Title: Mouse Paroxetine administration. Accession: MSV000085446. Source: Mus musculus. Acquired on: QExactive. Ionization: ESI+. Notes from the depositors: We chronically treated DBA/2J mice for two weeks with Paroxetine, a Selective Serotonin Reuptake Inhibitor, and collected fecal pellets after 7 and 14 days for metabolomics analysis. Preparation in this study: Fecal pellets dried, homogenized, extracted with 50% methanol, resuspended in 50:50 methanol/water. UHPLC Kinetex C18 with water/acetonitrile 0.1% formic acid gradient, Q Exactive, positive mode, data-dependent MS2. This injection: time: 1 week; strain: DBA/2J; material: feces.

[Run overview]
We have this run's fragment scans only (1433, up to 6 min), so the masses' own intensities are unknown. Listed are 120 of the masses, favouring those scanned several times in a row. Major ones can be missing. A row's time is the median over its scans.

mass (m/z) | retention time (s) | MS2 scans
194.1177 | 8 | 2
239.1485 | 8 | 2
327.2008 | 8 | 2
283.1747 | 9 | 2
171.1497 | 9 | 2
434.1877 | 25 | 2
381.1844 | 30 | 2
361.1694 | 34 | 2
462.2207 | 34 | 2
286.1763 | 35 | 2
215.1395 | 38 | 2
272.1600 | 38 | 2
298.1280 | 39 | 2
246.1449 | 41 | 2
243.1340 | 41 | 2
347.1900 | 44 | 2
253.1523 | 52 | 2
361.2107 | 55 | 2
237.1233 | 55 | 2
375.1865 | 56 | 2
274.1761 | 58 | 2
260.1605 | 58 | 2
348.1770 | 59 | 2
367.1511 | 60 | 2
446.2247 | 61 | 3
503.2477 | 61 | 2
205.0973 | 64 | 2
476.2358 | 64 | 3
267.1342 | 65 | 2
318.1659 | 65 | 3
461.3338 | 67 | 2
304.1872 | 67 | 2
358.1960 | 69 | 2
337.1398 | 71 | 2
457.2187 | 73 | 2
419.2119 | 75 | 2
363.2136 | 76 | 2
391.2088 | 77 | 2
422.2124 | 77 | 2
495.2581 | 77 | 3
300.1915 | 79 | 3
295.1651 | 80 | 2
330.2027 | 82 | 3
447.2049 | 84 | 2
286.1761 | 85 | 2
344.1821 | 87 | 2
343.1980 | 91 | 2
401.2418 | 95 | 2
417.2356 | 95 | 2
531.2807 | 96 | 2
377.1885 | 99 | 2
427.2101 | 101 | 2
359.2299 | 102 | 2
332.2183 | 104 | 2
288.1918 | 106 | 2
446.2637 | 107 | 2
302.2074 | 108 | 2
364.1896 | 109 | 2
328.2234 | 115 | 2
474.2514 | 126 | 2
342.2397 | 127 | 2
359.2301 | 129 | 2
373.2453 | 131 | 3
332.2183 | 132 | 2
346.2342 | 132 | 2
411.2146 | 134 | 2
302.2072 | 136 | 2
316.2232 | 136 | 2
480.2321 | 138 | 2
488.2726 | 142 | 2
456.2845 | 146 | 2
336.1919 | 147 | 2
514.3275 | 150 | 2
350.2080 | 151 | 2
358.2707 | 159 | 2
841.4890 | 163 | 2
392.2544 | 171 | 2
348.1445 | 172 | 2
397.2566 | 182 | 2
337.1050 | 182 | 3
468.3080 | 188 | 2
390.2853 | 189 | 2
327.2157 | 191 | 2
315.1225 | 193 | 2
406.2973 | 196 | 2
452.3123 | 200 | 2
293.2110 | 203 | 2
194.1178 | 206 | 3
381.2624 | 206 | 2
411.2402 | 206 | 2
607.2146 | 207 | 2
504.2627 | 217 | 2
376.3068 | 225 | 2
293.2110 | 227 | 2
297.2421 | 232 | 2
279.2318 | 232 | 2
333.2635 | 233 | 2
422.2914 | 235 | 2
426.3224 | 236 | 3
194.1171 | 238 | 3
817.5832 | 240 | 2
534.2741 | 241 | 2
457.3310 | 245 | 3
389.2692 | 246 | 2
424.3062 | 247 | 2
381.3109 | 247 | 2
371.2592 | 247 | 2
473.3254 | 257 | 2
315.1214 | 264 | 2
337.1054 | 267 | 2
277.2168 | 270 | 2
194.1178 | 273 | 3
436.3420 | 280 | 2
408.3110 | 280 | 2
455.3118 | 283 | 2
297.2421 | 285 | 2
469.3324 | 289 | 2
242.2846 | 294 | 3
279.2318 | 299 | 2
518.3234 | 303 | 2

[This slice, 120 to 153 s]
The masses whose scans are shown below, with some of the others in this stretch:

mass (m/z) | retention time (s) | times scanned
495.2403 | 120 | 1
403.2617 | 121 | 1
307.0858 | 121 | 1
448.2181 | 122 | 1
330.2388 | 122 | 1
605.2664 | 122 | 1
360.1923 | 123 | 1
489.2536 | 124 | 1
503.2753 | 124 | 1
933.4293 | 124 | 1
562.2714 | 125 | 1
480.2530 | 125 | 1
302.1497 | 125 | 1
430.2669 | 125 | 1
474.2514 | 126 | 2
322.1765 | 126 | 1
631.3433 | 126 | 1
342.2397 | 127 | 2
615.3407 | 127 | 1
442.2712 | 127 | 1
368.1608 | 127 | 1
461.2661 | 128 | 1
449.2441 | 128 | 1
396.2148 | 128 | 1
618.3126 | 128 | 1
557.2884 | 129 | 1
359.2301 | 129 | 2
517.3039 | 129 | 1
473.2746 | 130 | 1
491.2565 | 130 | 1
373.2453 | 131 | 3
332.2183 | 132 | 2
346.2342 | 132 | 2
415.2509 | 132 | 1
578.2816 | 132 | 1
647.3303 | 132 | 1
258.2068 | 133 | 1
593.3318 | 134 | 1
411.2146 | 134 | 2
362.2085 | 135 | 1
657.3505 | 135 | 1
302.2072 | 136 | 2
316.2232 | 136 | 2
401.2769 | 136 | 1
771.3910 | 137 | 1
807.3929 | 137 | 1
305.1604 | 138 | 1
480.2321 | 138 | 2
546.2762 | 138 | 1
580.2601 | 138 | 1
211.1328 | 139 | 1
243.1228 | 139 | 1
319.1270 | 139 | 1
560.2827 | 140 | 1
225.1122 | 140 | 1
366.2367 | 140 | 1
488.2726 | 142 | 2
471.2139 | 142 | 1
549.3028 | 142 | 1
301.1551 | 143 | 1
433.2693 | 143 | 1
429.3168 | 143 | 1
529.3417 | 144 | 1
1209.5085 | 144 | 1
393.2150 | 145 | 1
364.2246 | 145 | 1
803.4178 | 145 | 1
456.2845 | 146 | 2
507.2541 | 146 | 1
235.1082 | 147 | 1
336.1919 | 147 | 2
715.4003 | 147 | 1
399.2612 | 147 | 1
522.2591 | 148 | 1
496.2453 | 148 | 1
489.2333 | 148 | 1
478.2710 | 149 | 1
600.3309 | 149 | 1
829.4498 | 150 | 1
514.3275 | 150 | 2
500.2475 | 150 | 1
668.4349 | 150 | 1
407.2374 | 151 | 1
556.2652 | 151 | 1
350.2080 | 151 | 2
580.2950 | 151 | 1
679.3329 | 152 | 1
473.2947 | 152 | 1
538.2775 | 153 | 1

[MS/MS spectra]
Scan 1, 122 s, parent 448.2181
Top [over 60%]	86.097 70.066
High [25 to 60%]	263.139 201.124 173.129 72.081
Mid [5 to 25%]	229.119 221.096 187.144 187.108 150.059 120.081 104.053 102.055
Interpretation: Ion formula probably C21H30N5O6+. (p = 0.56).
Assigned peaks:
  263.139: C14H19N2O3+
  229.119: C10H17N2O4+
  221.096: C16H13O+
  201.124: C9H17N2O3+
  187.144: C9H19N2O2+
  187.108: C8H15N2O3+
  173.129: C8H17N2O2+
  102.055: C4H8NO2+
  86.097: C5H12N+
  72.081: C4H10N+
  70.066: C4H8N+

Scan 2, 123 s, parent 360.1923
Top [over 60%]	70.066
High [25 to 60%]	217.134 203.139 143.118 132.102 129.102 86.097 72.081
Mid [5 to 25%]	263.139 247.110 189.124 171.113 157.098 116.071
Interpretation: Likely formula C19H25N3O4 ([M+H]+, ion C19H26N3O4+). This scan alone may not settle the call. (p = 0.80).
Structure candidates for C19H25N3O4 [M+H]+, most likely first:
  Pro-Phe-Pro, O=C(NC(Cc1ccccc1)C(=O)N1CCCC1C(=O)O)C1CCCN1 0.35
  Phe-Pro-Pro, NC(Cc1ccccc1)C(=O)N1CCCC1C(=O)N1CCCC1C(=O)O 0.04
  something else 0.61
Assigned peaks:
  263.139: C14H19N2O3+ (C5H7NO lost)
  247.110: C16H13N3+•
  217.134: C13H17N2O+
  203.139: C9H19N2O3+
  189.124: C8H17N2O3+
  171.113: C8H15N2O2+
  157.098: C7H13N2O2+
  143.118: C7H15N2O+
  132.102: C6H14NO2+
  129.102: C6H13N2O+
  116.071: C5H10NO2+
  86.097: C5H12N+
  72.081: C4H10N+
  70.066: C4H8N+

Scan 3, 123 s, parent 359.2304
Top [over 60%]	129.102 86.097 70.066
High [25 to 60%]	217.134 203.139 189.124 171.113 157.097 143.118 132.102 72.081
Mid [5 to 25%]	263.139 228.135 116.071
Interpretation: Likely formula C16H30N4O5 ([M+H]+, ion C16H31N4O5+). (p = 0.98). Likely class: Polypeptides.
Structure candidates for C16H30N4O5 [M+H]+, most likely first:
  CCC(C)C(NC(=O)C(C)NC(=O)C(NC(=O)CN)C(C)C)C(=O)O (in silico) 0.13
  something else 0.87
Assigned peaks:
  263.139: C14H19N2O3+
  228.135: C10H18N3O3+
  217.134: C13H17N2O+
  203.139: C9H19N2O3+
  189.124: C8H17N2O3+
  171.113: C8H15N2O2+
  157.097: C7H13N2O2+
  143.118: C7H15N2O+
  132.102: C6H14NO2+
  129.102: C6H13N2O+
  116.071: C5H10NO2+
  86.097: C5H12N+
  72.081: C4H10N+
  70.066: C4H8N+

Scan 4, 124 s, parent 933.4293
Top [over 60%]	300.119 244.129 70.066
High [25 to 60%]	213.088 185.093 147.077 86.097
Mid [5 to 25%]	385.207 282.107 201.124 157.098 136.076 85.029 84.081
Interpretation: Low-mass fragments fit 157.098 C7H13N2O2+, 147.077 C5H11N2O3+, 136.076 C8H10NO+, 86.097 C5H12N+, 85.029 C4H5O2+, 84.081 C5H10N+, 70.066 C4H8N+.

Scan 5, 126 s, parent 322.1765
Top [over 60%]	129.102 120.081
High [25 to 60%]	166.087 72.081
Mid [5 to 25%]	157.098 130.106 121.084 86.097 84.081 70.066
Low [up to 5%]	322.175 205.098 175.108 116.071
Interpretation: Tentatively Val-Gly-Phe, CC(C)C(N)C(=O)NCC(=O)NC(Cc1ccccc1)C(=O)O or a related isomer (C16H23N3O4, [M+H]+). (p = 0.67). Likely class: Polypeptides.
Assigned peaks:
  322.175: precursor
  205.098: C11H13N2O2+
  166.087: C9H12NO2+
  157.098: C7H13N2O2+
  129.102: C6H13N2O+
  116.071: C5H10NO2+
  86.097: C5H12N+
  84.081: C5H10N+
  72.081: C4H10N+
  70.066: C4H8N+

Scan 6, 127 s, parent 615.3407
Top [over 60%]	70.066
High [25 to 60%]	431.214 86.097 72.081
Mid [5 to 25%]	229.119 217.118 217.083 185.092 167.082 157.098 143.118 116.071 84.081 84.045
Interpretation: Low-mass fragments fit 157.098 C7H13N2O2+, 143.118 C7H15N2O+, 116.071 C5H10NO2+, 86.097 C5H12N+, 84.081 C5H10N+, 84.045 C4H6NO+, 72.081 C4H10N+, 70.066 C4H8N+.

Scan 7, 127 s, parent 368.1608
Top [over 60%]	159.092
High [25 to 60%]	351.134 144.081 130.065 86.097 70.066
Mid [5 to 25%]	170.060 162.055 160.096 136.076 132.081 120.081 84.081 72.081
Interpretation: Tentatively Tryptophyltyrosine, NC(Cc1c[nH]c2ccccc12)C(=O)NC(Cc1ccc(O)cc1)C(=O)O or a related isomer (C20H21N3O4, [M+H]+). (p = 0.68). Likely class: Carboxylic acids and derivatives.
Assigned peaks:
  351.134: C20H19N2O4+ (NH3 lost)
  170.060: C11H8NO+
  162.055: C9H8NO2+
  159.092: C10H11N2+
  144.081: C10H10N+
  136.076: C8H10NO+
  132.081: C9H10N+
  130.065: C9H8N+
  86.097: C5H12N+
  84.081: C5H10N+
  72.081: C4H10N+
  70.066: C4H8N+

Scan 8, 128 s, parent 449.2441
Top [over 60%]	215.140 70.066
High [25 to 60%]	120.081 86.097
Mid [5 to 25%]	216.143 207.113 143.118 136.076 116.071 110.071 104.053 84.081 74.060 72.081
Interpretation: Tentative formulas, best first: C27H33N2O4+ 0.53. The first would be C27H32N2O4 as [M+H]+. Under C27H33N2O4+: fragments: 215.140 C10H19N2O3+, 207.113 C11H15N2O2+, 143.118 C7H15N2O+, 136.076 C8H10NO+, 116.071 C5H10NO2+, 86.097 C5H12N+, 84.081 C5H10N+, 74.060 C3H8NO+, 72.081 C4H10N+, 70.066 C4H8N+.

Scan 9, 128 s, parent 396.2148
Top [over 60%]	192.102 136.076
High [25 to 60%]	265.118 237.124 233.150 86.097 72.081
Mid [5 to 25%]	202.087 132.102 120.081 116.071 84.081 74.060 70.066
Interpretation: Likely formula C19H29N3O6 ([M+H]+, ion C19H30N3O6+). (p = 1.00).
Assigned peaks:
  265.118: C13H17N2O4+
  237.124: C12H17N2O3+
  233.150: C10H21N2O4+
  202.087: C12H12NO2+
  192.102: C11H14NO2+
  136.076: C8H10NO+
  132.102: C6H14NO2+
  116.071: C5H10NO2+
  86.097: C5H12N+
  84.081: C5H10N+
  74.060: C3H8NO+
  72.081: C4H10N+
  70.066: C4H8N+

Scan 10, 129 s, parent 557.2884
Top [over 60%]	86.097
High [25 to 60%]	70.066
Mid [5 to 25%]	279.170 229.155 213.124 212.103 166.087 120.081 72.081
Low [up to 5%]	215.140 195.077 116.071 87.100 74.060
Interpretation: Low-mass fragments fit 86.097 C5H12N+, 72.081 C4H10N+, 70.066 C4H8N+.

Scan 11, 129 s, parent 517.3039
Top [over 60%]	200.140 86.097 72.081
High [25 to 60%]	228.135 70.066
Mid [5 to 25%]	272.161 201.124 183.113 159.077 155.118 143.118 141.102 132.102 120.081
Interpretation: Low-mass fragments fit 159.077 C6H11N2O3+, 155.118 C8H15N2O+, 143.118 C7H15N2O+, 132.102 C6H14NO2+, 86.097 C5H12N+, 72.081 C4H10N+, 70.066 C4H8N+.

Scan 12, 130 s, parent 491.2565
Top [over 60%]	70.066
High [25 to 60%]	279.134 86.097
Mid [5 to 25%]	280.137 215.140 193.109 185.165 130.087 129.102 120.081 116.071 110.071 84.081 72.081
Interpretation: Likely formula C21H38N4O7S ([M+H]+, ion C21H39N4O7S+). This scan alone may not settle the call. (p = 0.71).
Assigned peaks:
  279.134: C14H19N2O4+
  215.140: C10H19N2O3+
  193.109: C9H13N4O+
  185.165: C10H21N2O+
  130.087: C6H12NO2+
  129.102: C6H13N2O+
  116.071: C5H10NO2+
  110.071: C5H8N3+
  86.097: C5H12N+
  84.081: C5H10N+
  72.081: C4H10N+
  70.066: C4H8N+

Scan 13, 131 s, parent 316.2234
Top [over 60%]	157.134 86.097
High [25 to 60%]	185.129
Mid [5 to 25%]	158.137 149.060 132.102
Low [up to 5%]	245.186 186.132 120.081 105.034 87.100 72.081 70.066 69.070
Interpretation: Likely formula C15H29N3O4 ([M+H]+, ion C15H30N3O4+). (p = 1.00).
Structure candidates for C15H29N3O4 [M+H]+, most likely first:
  Ala-Ile-Ile, CCC(C)C(NC(=O)C(NC(=O)C(C)N)C(C)CC)C(=O)O 0.08
  Ala-Ile-Leu, CCC(C)C(NC(=O)C(C)N)C(=O)NC(CC(C)C)C(=O)O 0.06
  Ala-Leu-Ile, CCC(C)C(NC(=O)C(CC(C)C)NC(=O)C(C)N)C(=O)O 0.05
  Ala-Leu-Leu, CC(C)CC(NC(=O)C(CC(C)C)NC(=O)C(C)N)C(=O)O 0.03
  something else 0.78
Assigned peaks:
  185.129: C9H17N2O2+
  157.134: C8H17N2O+
  149.060: C9H9O2+
  132.102: C6H14NO2+
  86.097: C5H12N+

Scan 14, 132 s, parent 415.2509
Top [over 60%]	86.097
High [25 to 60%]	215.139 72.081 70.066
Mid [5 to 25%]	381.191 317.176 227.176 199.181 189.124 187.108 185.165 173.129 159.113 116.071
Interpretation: Low-mass fragments fit 173.129 C8H17N2O2+, 159.113 C7H15N2O2+, 116.071 C5H10NO2+, 86.097 C5H12N+, 72.081 C4H10N+, 70.066 C4H8N+.

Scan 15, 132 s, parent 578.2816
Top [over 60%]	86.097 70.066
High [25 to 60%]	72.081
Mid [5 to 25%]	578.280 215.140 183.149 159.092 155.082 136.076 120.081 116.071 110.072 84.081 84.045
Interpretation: Low-mass fragments fit 159.092 C10H11N2+, 155.082 C7H11N2O2+, 136.076 C8H10NO+, 116.071 C5H10NO2+, 86.097 C5H12N+, 84.081 C5H10N+, 84.045 C4H6NO+, 72.081 C4H10N+, 70.066 C4H8N+.

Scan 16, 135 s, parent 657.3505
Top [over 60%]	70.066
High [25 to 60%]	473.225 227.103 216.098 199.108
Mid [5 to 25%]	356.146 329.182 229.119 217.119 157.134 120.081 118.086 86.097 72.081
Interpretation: Ion formula probably C29H49N6O11+. (p = 0.62).
Assigned peaks:
  473.225: C20H33N4O9+
  217.119: C9H17N2O4+
  216.098: C8H14N3O4+
  199.108: C9H15N2O3+
  157.134: C8H17N2O+
  118.086: C5H12NO2+
  86.097: C5H12N+
  72.081: C4H10N+
  70.066: C4H8N+

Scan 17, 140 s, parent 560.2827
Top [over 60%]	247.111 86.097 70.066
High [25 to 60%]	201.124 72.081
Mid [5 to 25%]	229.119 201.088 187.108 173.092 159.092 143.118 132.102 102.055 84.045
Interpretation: Ion formula probably C26H38N7O7+. Another ion of the same compound would help confirm this. (p = 0.57).
Assigned peaks:
  247.111: C18H15O+
  201.124: C9H17N2O3+
  187.108: C8H15N2O3+
  173.092: C7H13N2O3+
  159.092: C10H11N2+
  143.118: C7H15N2O+
  132.102: C6H14NO2+
  102.055: C4H8NO2+
  86.097: C5H12N+
  84.045: C4H6NO+
  72.081: C4H10N+
  70.066: C4H8N+

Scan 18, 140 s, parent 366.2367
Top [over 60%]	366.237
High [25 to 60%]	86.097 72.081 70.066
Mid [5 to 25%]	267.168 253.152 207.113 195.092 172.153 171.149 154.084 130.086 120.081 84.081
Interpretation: Likely formula C17H33N3O4 ([M+Na]+, ion C17H33N3NaO4+). (p = 0.89).
Assigned peaks:
  366.237: precursor
  267.168: C12H24N2NaO3+ (C5H9NO lost)
  253.152: C11H22N2NaO3+
  171.149: C9H19N2O+
  154.084: C6H13NNaO2+
  130.086: C6H12NO2+
  86.097: C5H12N+
  84.081: C5H10N+
  72.081: C4H10N+
  70.066: C4H8N+

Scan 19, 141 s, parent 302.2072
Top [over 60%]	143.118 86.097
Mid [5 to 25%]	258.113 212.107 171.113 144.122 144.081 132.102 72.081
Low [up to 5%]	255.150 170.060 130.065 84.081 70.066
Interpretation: Likely formula C14H27N3O4 ([M+H]+, ion C14H28N3O4+). (p = 0.96).
Structure candidates for C14H27N3O4 [M+H]+, most likely first:
  Gly-Ile-Ile, CCC(C)C(NC(=O)C(NC(=O)CN)C(C)CC)C(=O)O 0.17
  Gly-Leu-Ile, CCC(C)C(NC(=O)C(CC(C)C)NC(=O)CN)C(=O)O 0.05
  Gly-Ile-Leu, CCC(C)C(NC(=O)CN)C(=O)NC(CC(C)C)C(=O)O 0.04
  something else 0.74
Assigned peaks:
  171.113: C8H15N2O2+
  144.081: C10H10N+
  143.118: C7H15N2O+
  132.102: C6H14NO2+
  130.065: C9H8N+
  86.097: C5H12N+
  84.081: C5H10N+
  72.081: C4H10N+
  70.066: C4H8N+

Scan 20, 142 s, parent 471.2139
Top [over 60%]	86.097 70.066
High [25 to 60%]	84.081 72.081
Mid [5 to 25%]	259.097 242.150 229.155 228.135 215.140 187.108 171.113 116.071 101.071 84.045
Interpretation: Low-mass fragments fit 116.071 C5H10NO2+, 101.071 C4H9N2O+, 86.097 C5H12N+, 84.081 C5H10N+, 84.045 C4H6NO+, 72.081 C4H10N+, 70.066 C4H8N+.

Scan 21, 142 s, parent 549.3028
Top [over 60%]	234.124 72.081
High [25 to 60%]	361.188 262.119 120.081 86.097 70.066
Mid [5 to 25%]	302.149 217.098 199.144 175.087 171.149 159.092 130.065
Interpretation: Likely formula C26H40N6O7 ([M+H]+, ion C26H41N6O7+). This scan alone may not settle the call. (p = 0.89).
Structure candidates for C26H40N6O7 [M+H]+, most likely first:
  CC(NC(=O)C(NC(=O)C(NC(=O)C(Cc1ccccc1)NC(=O)C(N)CC(N)=O)C(C)C)C(C)C)C(=O)O (in silico) 0.16
  something else 0.84
Assigned peaks:
  361.188: C18H25N4O4+
  262.119: C13H16N3O3+
  234.124: C12H16N3O2+
  217.098: C12H13N2O2+
  199.144: C10H19N2O2+
  175.087: C10H11N2O+
  171.149: C9H19N2O+
  159.092: C10H11N2+
  130.065: C9H8N+
  86.097: C5H12N+
  72.081: C4H10N+
  70.066: C4H8N+

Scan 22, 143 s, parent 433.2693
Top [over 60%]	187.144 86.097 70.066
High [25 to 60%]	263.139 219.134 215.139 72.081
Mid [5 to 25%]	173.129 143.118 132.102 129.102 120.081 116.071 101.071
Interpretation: Tentative formulas, best first: C24H37N2O5+ 0.51. Under C24H37N2O5+: peaks explained: 263.139 C14H19N2O3+, 219.134 C9H19N2O4+, 215.139 C10H19N2O3+, 187.144 C9H19N2O2+, 173.129 C8H17N2O2+, 143.118 C7H15N2O+, 132.102 C6H14NO2+, 129.102 C6H13N2O+, 116.071 C5H10NO2+, 101.071 C4H9N2O+, 86.097 C5H12N+, 72.081 C4H10N+, 70.066 C4H8N+.

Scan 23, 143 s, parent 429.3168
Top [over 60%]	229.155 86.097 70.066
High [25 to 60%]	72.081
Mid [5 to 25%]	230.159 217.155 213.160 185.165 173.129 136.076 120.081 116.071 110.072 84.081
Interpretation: Low-mass fragments fit 173.129 C8H17N2O2+, 136.076 C8H10NO+, 116.071 C5H10NO2+, 86.097 C5H12N+, 84.081 C5H10N+, 72.081 C4H10N+, 70.066 C4H8N+.

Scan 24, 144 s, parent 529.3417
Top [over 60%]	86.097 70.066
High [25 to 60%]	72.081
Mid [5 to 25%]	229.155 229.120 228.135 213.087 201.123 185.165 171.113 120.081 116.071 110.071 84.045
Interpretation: Low-mass fragments fit 116.071 C5H10NO2+, 110.071 C5H8N3+, 86.097 C5H12N+, 84.045 C4H6NO+, 72.081 C4H10N+, 70.066 C4H8N+.

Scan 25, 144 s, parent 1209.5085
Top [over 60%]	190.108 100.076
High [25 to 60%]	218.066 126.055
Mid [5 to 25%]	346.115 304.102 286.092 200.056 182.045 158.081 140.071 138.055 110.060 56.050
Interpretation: Low-mass fragments fit 140.071 C7H10NO2+, 138.055 C7H8NO2+, 126.055 C6H8NO2+, 110.060 C6H8NO+, 100.076 C5H10NO+, 56.050 C3H6N+.

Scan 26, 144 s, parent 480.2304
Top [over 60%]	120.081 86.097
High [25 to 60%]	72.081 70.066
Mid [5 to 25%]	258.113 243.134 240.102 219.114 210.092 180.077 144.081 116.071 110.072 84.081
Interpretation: Low-mass fragments fit 144.081 C10H10N+, 116.071 C5H10NO2+, 86.097 C5H12N+, 84.081 C5H10N+, 72.081 C4H10N+, 70.066 C4H8N+.

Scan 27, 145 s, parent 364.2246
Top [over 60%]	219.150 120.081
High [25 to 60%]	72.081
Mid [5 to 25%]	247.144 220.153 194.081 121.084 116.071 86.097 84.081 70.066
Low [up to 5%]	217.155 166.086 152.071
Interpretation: Tentatively Val-Phe-Val, CC(C)C(N)C(=O)NC(Cc1ccccc1)C(=O)NC(C(=O)O)C(C)C or a related isomer (C19H29N3O4, [M+H]+). (p = 0.52). Likely class: Polypeptides.
Assigned peaks:
  247.144: C14H19N2O2+
  219.150: C13H19N2O+
  217.155: C10H21N2O3+
  194.081: C10H12NO3+
  166.086: C9H12NO2+
  116.071: C5H10NO2+
  86.097: C5H12N+
  84.081: C5H10N+
  72.081: C4H10N+
  70.066: C4H8N+

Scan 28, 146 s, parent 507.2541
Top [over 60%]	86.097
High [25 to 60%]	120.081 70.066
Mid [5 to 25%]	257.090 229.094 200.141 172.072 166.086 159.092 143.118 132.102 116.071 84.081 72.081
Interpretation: Ion formula probably C23H35N6O7+. (p = 0.54).
Assigned peaks:
  229.094: C8H13N4O4+
  172.072: C6H10N3O3+
  166.086: C9H12NO2+
  159.092: C10H11N2+
  143.118: C7H15N2O+
  132.102: C6H14NO2+
  116.071: C5H10NO2+
  86.097: C5H12N+
  84.081: C5H10N+
  72.081: C4H10N+
  70.066: C4H8N+

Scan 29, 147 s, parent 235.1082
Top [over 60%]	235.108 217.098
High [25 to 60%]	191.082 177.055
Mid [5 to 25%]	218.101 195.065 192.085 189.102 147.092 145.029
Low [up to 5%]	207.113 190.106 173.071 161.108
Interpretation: Tentatively 4-(2-hydroxyethyl)-6,7-dimethyl-1H-quinoxaline-2,3-dione, Cc1cc2[nH]c(=O)c(=O)n(CCO)c2cc1C (C12H14N2O3, [M+H]+). (p = 0.60).
Structure candidates for C12H14N2O3 [M+H]+, most likely first:
  4-(2-hydroxyethyl)-6,7-dimethyl-1H-quinoxaline-2,3-dione, Cc1cc2[nH]c(=O)c(=O)n(CCO)c2cc1C 0.60
  6-methyl-4-morpholin-4-yl-1H-furo[3,4-c]pyridin-3-one, Cc1cc2c(c(N3CCOCC3)n1)C(=O)OC2 0.06
  something else 0.34
Assigned peaks:
  235.108: precursor
  217.098: C12H13N2O2+ (H2O lost)
  191.082: C10H11N2O2+ (C2H4O lost)
  189.102: C11H13N2O+ (CH2O2 lost)
  177.055: C10H9O3+ (C2H6N2 lost)
  173.071: C10H9N2O+ (C2H6O2 lost)
  161.108: C10H13N2+ (C2H2O3 lost)
  147.092: C9H11N2+ (C3H4O3 lost)
  145.029: C9H5O2+ (C3H10N2O lost)

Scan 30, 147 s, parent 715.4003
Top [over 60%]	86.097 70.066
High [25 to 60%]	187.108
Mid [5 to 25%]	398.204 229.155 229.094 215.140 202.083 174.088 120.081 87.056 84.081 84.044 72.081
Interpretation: Low-mass fragments fit 87.056 C3H7N2O+, 86.097 C5H12N+, 84.081 C5H10N+, 84.044 C4H6NO+, 72.081 C4H10N+, 70.066 C4H8N+.

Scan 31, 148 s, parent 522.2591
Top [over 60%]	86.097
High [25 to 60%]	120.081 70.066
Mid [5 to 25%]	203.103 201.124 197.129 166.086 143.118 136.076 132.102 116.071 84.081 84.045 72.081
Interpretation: Likely formula C24H35N5O8 ([M+H]+, ion C24H36N5O8+). This scan alone may not settle the call. (p = 0.77).
Structure candidates for C24H35N5O8 [M+H]+, most likely first:
  CC(C)CC(NC(=O)C(N)CCC(N)=O)C(=O)NC(CC(=O)O)C(=O)NC(Cc1ccccc1)C(=O)O (in silico) 0.11
  CCC(C)C(NC(=O)C(N)CCC(N)=O)C(=O)NC(CC(=O)O)C(=O)NC(Cc1ccccc1)C(=O)O (in silico) 0.03
  something else 0.86
Assigned peaks:
  203.103: C8H15N2O4+
  201.124: C9H17N2O3+
  197.129: C10H17N2O2+
  166.086: C9H12NO2+
  143.118: C7H15N2O+
  136.076: C8H10NO+
  132.102: C6H14NO2+
  116.071: C5H10NO2+
  86.097: C5H12N+
  84.081: C5H10N+
  84.045: C4H6NO+
  72.081: C4H10N+
  70.066: C4H8N+

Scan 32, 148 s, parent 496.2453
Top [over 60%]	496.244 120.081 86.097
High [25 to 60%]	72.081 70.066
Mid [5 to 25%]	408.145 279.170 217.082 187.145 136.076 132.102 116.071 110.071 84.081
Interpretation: Tentative formulas, best first: C27H34N3O6+ 0.29. Low-mass fragments fit 136.076 C8H10NO+, 132.102 C6H14NO2+, 116.071 C5H10NO2+, 110.071 C5H8N3+, 86.097 C5H12N+, 84.081 C5H10N+, 72.081 C4H10N+, 70.066 C4H8N+.

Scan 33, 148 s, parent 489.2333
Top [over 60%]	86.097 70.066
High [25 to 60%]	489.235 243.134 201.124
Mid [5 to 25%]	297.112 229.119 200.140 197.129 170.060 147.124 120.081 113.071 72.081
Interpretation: Low-mass fragments fit 147.124 C5H15N4O+, 113.071 C5H9N2O+, 86.097 C5H12N+, 72.081 C4H10N+, 70.066 C4H8N+.

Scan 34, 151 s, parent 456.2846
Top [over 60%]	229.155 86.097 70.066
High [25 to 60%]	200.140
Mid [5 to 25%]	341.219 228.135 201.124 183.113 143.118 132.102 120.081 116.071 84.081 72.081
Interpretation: Likely formula C21H37N5O6 ([M+H]+, ion C21H38N5O6+). (p = 0.97). Likely class: Polypeptides.
Assigned peaks:
  341.219: C16H29N4O4+
  229.155: C11H21N2O3+
  228.135: C10H18N3O3+
  201.124: C9H17N2O3+
  200.140: C9H18N3O2+
  183.113: C9H15N2O2+
  143.118: C7H15N2O+
  132.102: C6H14NO2+
  116.071: C5H10NO2+
  86.097: C5H12N+
  84.081: C5H10N+
  72.081: C4H10N+
  70.066: C4H8N+

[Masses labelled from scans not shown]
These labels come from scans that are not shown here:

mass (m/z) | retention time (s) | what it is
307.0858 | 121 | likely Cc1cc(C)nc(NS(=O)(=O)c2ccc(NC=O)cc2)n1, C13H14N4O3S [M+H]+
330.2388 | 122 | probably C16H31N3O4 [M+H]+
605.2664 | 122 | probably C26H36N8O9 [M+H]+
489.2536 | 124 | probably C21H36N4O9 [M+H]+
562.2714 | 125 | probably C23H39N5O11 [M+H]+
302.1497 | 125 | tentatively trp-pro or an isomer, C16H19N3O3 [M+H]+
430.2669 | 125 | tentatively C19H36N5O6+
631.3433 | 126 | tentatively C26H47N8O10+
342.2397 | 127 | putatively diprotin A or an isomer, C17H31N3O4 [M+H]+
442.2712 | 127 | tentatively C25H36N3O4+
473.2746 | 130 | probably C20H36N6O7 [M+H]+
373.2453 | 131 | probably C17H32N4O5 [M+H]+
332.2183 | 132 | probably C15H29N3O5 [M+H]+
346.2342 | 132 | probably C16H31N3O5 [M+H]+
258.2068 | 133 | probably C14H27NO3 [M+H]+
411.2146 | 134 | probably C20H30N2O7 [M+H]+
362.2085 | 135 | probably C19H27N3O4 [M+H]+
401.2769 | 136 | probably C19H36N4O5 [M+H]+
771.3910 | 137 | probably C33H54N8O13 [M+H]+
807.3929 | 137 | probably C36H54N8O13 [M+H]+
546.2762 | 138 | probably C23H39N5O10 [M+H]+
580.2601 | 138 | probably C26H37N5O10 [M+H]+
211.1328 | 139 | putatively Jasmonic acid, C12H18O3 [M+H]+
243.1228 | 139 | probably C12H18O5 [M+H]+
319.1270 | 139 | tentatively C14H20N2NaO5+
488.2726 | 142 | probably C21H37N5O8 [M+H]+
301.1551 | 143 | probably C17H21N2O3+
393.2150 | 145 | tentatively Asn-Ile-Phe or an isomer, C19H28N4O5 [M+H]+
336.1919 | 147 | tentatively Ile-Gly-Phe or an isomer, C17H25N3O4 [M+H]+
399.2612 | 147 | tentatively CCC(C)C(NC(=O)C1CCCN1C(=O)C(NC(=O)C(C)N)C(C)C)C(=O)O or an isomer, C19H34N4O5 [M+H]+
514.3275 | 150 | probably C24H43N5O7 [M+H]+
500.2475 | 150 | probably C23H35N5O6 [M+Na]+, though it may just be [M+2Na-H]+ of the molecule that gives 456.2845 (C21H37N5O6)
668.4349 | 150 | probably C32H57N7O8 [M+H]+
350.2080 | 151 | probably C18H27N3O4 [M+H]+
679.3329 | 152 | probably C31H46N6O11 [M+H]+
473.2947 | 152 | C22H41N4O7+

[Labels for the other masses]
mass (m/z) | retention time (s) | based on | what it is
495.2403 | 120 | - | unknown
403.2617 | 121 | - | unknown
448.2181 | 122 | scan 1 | tentatively C21H30N5O6+
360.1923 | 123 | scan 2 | probably C19H25N3O4 [M+H]+
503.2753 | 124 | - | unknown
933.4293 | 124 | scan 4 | unknown
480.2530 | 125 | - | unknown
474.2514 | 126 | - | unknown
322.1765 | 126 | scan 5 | tentatively Val-Gly-Phe or an isomer, C16H23N3O4 [M+H]+
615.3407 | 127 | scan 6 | unknown
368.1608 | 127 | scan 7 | tentatively Tryptophyltyrosine or an isomer, C20H21N3O4 [M+H]+
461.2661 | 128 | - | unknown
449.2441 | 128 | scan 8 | unknown
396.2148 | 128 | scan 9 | probably C19H29N3O6 [M+H]+
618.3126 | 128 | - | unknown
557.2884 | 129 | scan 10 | unknown
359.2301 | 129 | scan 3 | probably C16H30N4O5 [M+H]+
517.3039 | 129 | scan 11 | unknown
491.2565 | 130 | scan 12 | probably C21H38N4O7S [M+H]+
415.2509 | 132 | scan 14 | unknown
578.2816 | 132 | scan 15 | unknown
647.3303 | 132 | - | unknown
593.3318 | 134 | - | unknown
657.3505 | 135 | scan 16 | tentatively C29H49N6O11+
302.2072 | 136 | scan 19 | probably C14H27N3O4 [M+H]+
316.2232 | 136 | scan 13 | probably C15H29N3O4 [M+H]+
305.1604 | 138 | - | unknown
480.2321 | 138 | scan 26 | unknown
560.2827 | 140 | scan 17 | tentatively C26H38N7O7+
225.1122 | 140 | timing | probably [M+H-H2O]+ of the molecule that gives 243.1228 (C12H18O5)
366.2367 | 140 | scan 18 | probably C17H33N3O4 [M+Na]+
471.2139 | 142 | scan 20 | unknown
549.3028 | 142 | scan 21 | probably C26H40N6O7 [M+H]+
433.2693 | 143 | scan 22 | unknown
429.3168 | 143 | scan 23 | unknown
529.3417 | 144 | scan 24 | unknown
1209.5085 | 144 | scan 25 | unknown
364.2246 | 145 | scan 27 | tentatively Val-Phe-Val or an isomer, C19H29N3O4 [M+H]+
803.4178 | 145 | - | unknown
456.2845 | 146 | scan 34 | probably C21H37N5O6 [M+H]+
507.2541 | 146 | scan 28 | tentatively C23H35N6O7+
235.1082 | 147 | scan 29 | tentatively 4-(2-hydroxyethyl)-6,7-dimethyl-1H-quinoxaline-2,3-dione, C12H14N2O3 [M+H]+
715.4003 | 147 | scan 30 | unknown
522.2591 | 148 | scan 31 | probably C24H35N5O8 [M+H]+
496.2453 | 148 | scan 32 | unknown
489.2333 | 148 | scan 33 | unknown
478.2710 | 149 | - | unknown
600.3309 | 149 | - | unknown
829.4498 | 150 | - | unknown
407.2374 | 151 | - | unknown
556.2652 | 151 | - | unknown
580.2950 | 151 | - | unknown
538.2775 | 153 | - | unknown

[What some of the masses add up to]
- At 139 s, 2 masses probably come from one molecule, C12H18O5: 243.1228 [M+H]+ and 225.1122 [M+H-H2O]+.